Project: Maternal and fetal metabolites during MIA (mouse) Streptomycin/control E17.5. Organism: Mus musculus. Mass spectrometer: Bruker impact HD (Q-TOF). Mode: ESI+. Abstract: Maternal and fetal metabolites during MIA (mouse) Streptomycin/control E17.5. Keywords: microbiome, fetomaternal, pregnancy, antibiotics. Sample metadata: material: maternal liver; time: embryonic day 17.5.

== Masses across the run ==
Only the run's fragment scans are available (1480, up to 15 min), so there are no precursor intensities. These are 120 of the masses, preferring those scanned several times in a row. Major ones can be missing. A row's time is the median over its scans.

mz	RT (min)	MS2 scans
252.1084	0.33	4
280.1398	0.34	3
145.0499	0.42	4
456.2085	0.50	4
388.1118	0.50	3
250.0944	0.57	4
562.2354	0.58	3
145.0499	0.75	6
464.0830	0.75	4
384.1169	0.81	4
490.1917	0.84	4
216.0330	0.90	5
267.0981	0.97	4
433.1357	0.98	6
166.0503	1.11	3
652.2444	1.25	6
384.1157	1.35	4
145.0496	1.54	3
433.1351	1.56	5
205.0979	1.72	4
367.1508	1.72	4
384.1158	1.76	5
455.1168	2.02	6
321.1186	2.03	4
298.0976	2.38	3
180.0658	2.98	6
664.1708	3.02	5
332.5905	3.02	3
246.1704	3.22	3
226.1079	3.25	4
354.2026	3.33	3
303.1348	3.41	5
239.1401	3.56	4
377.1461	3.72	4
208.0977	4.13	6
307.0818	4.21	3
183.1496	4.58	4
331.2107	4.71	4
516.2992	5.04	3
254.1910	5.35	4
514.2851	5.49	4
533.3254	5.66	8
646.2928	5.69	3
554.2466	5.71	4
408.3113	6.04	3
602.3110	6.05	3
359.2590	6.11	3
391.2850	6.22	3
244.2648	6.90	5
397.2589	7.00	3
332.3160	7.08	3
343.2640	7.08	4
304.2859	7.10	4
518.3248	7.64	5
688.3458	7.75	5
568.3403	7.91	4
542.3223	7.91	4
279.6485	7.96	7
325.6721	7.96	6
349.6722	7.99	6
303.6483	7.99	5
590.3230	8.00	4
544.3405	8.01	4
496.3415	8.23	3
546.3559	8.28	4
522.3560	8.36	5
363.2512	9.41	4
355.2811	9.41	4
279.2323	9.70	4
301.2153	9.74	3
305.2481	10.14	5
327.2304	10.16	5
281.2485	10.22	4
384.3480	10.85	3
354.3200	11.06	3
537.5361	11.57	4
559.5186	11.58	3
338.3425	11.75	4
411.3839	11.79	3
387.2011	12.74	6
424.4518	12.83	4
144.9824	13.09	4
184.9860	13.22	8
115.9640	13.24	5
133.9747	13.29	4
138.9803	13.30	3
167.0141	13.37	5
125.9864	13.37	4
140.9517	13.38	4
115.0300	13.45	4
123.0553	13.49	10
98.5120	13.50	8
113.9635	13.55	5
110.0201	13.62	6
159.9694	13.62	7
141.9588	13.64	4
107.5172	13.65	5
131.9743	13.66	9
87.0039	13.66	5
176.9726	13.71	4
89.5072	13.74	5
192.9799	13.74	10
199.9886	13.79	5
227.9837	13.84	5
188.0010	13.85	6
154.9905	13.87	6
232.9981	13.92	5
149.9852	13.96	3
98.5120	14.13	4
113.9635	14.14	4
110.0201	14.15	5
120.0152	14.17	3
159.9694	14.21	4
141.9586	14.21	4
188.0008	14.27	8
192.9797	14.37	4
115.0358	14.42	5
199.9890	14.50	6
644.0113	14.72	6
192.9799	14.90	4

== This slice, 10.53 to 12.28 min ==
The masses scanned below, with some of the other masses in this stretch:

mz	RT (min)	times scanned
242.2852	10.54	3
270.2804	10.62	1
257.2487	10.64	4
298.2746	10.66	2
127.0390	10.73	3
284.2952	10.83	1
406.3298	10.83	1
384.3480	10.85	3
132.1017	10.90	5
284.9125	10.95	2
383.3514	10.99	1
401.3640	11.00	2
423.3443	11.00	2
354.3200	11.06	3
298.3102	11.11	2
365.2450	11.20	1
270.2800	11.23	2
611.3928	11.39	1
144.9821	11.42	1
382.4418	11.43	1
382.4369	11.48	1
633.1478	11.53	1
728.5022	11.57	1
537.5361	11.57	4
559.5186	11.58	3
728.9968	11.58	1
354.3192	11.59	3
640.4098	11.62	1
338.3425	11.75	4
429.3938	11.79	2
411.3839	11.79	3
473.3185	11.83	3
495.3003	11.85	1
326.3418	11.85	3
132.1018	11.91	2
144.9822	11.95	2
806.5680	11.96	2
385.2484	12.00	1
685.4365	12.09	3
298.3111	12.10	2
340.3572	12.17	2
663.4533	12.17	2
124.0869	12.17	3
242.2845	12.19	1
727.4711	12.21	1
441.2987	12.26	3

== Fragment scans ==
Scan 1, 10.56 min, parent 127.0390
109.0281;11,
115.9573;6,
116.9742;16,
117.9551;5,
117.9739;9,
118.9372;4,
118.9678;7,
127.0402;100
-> Ion formula probably C6H7O3+.

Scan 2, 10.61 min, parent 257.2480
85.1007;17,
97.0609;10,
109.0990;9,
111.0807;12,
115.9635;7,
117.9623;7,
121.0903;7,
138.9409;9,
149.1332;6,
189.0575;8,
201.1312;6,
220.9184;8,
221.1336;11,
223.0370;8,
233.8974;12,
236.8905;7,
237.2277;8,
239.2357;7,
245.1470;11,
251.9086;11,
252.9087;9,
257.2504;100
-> Composition C16H33O2+; not identified further.

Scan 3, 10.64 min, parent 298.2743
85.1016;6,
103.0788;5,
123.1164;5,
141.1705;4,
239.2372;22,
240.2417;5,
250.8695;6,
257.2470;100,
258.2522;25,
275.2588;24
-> Composition C18H36NO2+; not identified further.
Peak assignments: 257.2470 C16H33O2+ loss of C2H3N; 239.2372 C16H31O+ loss of C2H5NO; 123.1164 C9H15+ loss of C9H21NO2; 85.1016 C6H13+

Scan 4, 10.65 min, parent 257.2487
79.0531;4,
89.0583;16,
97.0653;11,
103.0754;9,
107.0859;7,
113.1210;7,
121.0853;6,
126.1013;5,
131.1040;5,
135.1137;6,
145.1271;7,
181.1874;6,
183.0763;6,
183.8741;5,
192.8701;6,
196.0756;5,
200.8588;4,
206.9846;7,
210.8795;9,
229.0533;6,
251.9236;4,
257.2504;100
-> C16H33O2+; most likely C16H32O2 as [M+H]+. No structure assigned.

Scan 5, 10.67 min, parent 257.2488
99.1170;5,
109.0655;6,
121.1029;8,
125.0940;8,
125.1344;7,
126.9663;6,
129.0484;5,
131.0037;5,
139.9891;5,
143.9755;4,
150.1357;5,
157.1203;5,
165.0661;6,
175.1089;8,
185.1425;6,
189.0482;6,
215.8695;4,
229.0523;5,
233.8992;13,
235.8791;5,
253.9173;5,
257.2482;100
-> Ion formula probably C16H33O2+. This scan alone may not settle the call.

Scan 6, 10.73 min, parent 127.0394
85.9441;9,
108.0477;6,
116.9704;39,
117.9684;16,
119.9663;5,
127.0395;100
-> Ion formula probably C6H7O3+. This scan alone may not settle the call.

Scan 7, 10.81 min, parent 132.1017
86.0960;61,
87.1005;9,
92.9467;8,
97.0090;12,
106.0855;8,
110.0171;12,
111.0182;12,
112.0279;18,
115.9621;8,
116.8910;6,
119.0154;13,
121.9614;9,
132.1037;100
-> C6H14NO2+; most likely C6H13NO2 as [M+H]+. No structure assigned.

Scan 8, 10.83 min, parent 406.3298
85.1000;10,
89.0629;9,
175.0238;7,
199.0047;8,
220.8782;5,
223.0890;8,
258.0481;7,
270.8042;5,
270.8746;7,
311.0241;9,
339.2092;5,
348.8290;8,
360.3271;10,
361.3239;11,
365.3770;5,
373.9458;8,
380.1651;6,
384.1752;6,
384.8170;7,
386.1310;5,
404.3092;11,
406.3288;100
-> Composition C23H45NNaO3+; not identified further. Another ion of the same compound would help confirm this.

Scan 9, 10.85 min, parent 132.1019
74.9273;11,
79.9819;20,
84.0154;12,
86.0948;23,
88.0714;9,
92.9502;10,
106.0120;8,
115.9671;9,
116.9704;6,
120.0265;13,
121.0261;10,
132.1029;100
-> Composition C6H14NO2+; not identified further.

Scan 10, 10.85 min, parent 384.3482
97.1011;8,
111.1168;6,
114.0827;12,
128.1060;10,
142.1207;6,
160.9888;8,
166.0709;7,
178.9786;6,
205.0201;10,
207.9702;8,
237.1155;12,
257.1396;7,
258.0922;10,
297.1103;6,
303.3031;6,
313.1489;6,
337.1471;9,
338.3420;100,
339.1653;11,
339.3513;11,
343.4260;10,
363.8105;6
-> Composition C23H46NO3+; not identified further.
Peak assignments: 338.3420 C22H44NO+ loss of CH2O2; 303.3031 C22H39+; 128.1060 C7H14NO+; 111.1168 C8H15+; 97.1011 C7H13+

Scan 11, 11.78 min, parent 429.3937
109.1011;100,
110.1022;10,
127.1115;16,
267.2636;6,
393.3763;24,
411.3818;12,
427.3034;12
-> Ion formula probably C26H53O4+. This scan alone may not settle the call.
Peak assignments: 411.3818 C26H51O3+ loss of H2O; 393.3763 C26H49O2+ loss of 2 H2O; 127.1115 C8H15O+; 109.1011 C8H13+

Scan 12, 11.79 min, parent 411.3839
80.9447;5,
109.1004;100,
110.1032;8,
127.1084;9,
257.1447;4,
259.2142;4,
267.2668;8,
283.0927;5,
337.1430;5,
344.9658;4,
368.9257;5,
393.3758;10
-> Ion formula probably C26H51O3+. This scan alone may not settle the call.
Peak assignments: 393.3758 C26H49O2+ loss of H2O; 267.2668 C18H35O+ loss of C8H16O2; 109.1004 C8H13+

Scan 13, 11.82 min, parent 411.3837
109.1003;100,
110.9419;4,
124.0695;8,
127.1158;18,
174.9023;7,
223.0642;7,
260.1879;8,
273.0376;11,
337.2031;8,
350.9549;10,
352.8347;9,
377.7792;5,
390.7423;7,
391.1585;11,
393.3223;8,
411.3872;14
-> Ion formula probably C26H51O3+.
Peak assignments: 411.3872 C26H51O3+ precursor; 109.1003 C8H13+
Possible structures for C26H50O3 [M+H]+ (probability): 6-(oxiran-2-yl)hexyl octadecanoate, CCCCCCCCCCCCCCCCCC(=O)OCCCCCCC1CO1 13%; 4-(oxolan-2-yl)butan-2-yl octadecanoate, CCCCCCCCCCCCCCCCCC(=O)OC(C)CCC1CCCO1 12%; not listed 75%

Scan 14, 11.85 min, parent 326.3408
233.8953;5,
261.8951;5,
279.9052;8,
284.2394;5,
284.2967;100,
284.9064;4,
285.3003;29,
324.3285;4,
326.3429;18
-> Ion formula probably C21H44NO+.
Peak assignments: 326.3429 C21H44NO+ precursor; 284.2967 C18H38NO+ loss of C3H6

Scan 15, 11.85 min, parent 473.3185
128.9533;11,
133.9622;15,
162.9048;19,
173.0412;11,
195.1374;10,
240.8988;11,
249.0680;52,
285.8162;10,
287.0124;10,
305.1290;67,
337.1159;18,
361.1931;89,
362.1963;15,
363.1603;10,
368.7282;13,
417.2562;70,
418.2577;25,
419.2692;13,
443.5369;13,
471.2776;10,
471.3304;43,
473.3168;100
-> Composition C29H46O3P+; not identified further. This scan alone may not settle the call.

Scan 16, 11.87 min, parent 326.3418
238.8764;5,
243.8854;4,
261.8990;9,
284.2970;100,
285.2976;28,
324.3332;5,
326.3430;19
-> Ion formula probably C21H44NO+.
Peak assignments: 326.3430 C21H44NO+ precursor; 284.2970 C18H38NO+ loss of C3H6

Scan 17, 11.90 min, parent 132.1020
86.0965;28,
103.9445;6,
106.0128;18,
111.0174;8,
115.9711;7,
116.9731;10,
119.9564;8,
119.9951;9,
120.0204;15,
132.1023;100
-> C6H14NO2+; most likely C6H13NO2 as [M+H]+. No structure assigned.

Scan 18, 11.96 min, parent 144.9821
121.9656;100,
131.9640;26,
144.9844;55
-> Likely inorganic or metal-containing ion.

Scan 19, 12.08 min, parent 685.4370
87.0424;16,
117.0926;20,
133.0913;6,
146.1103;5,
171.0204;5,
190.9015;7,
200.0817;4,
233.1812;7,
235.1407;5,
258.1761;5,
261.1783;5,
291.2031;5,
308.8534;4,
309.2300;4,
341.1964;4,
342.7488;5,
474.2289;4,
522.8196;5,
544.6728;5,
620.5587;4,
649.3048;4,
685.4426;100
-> Ion formula probably C42H63NaO4P+. Another ion of the same compound would help confirm this.

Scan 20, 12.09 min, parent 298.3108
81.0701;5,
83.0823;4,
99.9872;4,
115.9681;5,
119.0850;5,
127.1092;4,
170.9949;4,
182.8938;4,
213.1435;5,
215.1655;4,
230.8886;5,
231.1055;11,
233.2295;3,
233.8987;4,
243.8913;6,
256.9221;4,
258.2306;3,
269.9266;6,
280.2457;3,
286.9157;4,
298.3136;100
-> Ion formula probably C19H40NO+.

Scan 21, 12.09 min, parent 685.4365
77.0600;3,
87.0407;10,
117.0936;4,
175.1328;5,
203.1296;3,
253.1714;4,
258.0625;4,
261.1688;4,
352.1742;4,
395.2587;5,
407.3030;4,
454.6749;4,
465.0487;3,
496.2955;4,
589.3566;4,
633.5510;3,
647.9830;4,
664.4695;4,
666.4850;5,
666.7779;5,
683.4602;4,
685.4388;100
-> Ion formula probably C42H63NaO4P+. Another ion of the same compound would help confirm this.

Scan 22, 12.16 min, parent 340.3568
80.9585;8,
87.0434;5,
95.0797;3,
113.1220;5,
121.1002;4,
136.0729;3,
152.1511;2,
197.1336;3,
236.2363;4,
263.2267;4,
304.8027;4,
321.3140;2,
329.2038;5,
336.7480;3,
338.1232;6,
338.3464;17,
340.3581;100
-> Ion formula probably C22H46NO+. The call may need more than this one scan.

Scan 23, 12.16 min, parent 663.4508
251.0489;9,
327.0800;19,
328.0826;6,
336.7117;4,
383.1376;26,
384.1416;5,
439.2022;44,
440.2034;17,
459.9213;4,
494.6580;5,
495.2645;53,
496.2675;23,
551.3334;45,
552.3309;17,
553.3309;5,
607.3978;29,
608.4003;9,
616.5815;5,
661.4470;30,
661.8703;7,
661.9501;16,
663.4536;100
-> Ion formula probably C42H64O4P+. Another ion of the same compound would help confirm this.

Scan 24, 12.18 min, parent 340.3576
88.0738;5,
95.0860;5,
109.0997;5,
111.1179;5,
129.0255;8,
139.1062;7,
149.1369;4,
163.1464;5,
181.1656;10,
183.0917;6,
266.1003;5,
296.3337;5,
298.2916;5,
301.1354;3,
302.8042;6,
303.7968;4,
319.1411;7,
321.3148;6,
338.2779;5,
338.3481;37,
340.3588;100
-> Low-mass fragments fit 111.1179 C8H15+, 95.0860 C7H11+.

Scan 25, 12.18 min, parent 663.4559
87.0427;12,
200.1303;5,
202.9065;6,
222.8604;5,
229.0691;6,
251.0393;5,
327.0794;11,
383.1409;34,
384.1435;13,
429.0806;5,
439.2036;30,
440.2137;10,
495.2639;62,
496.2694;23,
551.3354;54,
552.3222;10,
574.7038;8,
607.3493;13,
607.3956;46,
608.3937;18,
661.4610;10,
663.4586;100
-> Likely Tris(2,4-di-tert-butylphenyl)phosphate, CC(C)(C)c1ccc(OP(=O)(Oc2ccc(C(C)(C)C)cc2C(C)(C)C)Oc2ccc(C(C)(C)C)cc2C(C)(C)C)c(C(C)(C)C)c1 (C42H63O4P, [M+H]+). Likely class: Organic phosphoric acids and derivatives.
Peak assignments: 663.4586 C42H64O4P+ precursor; 607.3956 C38H56O4P+ loss of C4H8; 495.2639 C30H40O4P+ loss of C12H24; 439.2036 C26H32O4P+; 383.1409 C22H24O4P+
Possible structures for C42H63O4P [M+H]+ (probability): Tris(2,4-di-tert-butylphenyl)phosphate, CC(C)(C)c1ccc(OP(=O)(Oc2ccc(C(C)(C)C)cc2C(C)(C)C)Oc2ccc(C(C)(C)C)cc2C(C)(C)C)c(C(C)(C)C)c1 76%; tris(2,6-ditert-butylphenyl) phosphate, CC(C)(C)c1cccc(C(C)(C)C)c1OP(=O)(Oc1c(C(C)(C)C)cccc1C(C)(C)C)Oc1c(C(C)(C)C)cccc1C(C)(C)C 4%; tris(2,5-ditert-butylphenyl) phosphate, CC(C)(C)c1ccc(C(C)(C)C)c(OP(=O)(Oc2cc(C(C)(C)C)ccc2C(C)(C)C)Oc2cc(C(C)(C)C)ccc2C(C)(C)C)c1 3%; not listed 17%

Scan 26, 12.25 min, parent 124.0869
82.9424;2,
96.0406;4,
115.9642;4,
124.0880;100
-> Ion formula probably C6H10N3+.

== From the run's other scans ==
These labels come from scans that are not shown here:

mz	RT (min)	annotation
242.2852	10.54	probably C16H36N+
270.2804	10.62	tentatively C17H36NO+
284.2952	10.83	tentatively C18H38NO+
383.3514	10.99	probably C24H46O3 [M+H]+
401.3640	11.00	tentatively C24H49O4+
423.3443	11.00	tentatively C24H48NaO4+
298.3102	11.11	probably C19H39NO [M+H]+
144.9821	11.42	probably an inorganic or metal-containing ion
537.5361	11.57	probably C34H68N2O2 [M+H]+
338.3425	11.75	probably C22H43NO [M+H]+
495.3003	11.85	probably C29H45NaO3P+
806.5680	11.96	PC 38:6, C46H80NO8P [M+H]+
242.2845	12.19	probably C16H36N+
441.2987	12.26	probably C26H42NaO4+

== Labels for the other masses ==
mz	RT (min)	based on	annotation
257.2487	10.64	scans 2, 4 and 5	probably C16H32O2 [M+H]+
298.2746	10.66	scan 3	C18H36NO2+
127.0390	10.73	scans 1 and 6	tentatively C6H7O3+
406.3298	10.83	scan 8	probably C23H45NNaO3+
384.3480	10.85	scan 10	C23H46NO3+
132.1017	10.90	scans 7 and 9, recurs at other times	probably C6H13NO2 [M+H]+ (perhaps background, or a peak's tail)
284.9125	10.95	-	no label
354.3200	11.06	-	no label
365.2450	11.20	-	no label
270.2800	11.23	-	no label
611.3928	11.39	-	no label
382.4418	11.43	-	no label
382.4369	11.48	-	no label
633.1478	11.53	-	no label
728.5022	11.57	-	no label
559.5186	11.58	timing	probably [M+Na]+ of the molecule that gives 537.5361 (C34H68N2O2)
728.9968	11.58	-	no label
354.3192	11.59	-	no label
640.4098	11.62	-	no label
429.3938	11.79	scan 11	tentatively C26H53O4+
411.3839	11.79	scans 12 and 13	tentatively C26H51O3+
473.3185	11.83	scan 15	probably C29H46O3P+
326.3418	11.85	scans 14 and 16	tentatively C21H44NO+
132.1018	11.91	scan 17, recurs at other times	probably C6H13NO2 [M+H]+ (perhaps background, or a peak's tail)
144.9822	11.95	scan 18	probably an inorganic or metal-containing ion
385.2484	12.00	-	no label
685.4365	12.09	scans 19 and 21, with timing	probably [M+Na]+ of the molecule that gives 663.4533 (likely Tris(2,4-di-tert-butylphenyl)phosphate), usually a lab contaminant
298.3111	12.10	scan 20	tentatively C19H40NO+
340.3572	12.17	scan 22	tentatively C22H46NO+
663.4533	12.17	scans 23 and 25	likely Tris(2,4-di-tert-butylphenyl)phosphate, C42H63O4P [M+H]+, usually a lab contaminant
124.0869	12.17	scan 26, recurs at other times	tentatively C6H10N3+ (perhaps background, or a peak's tail)
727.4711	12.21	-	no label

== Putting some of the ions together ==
- At 11.57 min, 2 masses probably come from one molecule, C34H68N2O2: 537.5361 [M+H]+ and 559.5186 [M+Na]+.
- At 12.17 min, 2 masses probably come from one molecule, likely Tris(2,4-di-tert-butylphenyl)phosphate (C42H63O4P), usually a lab contaminant: 663.4533 [M+H]+ and 685.4365 [M+Na]+.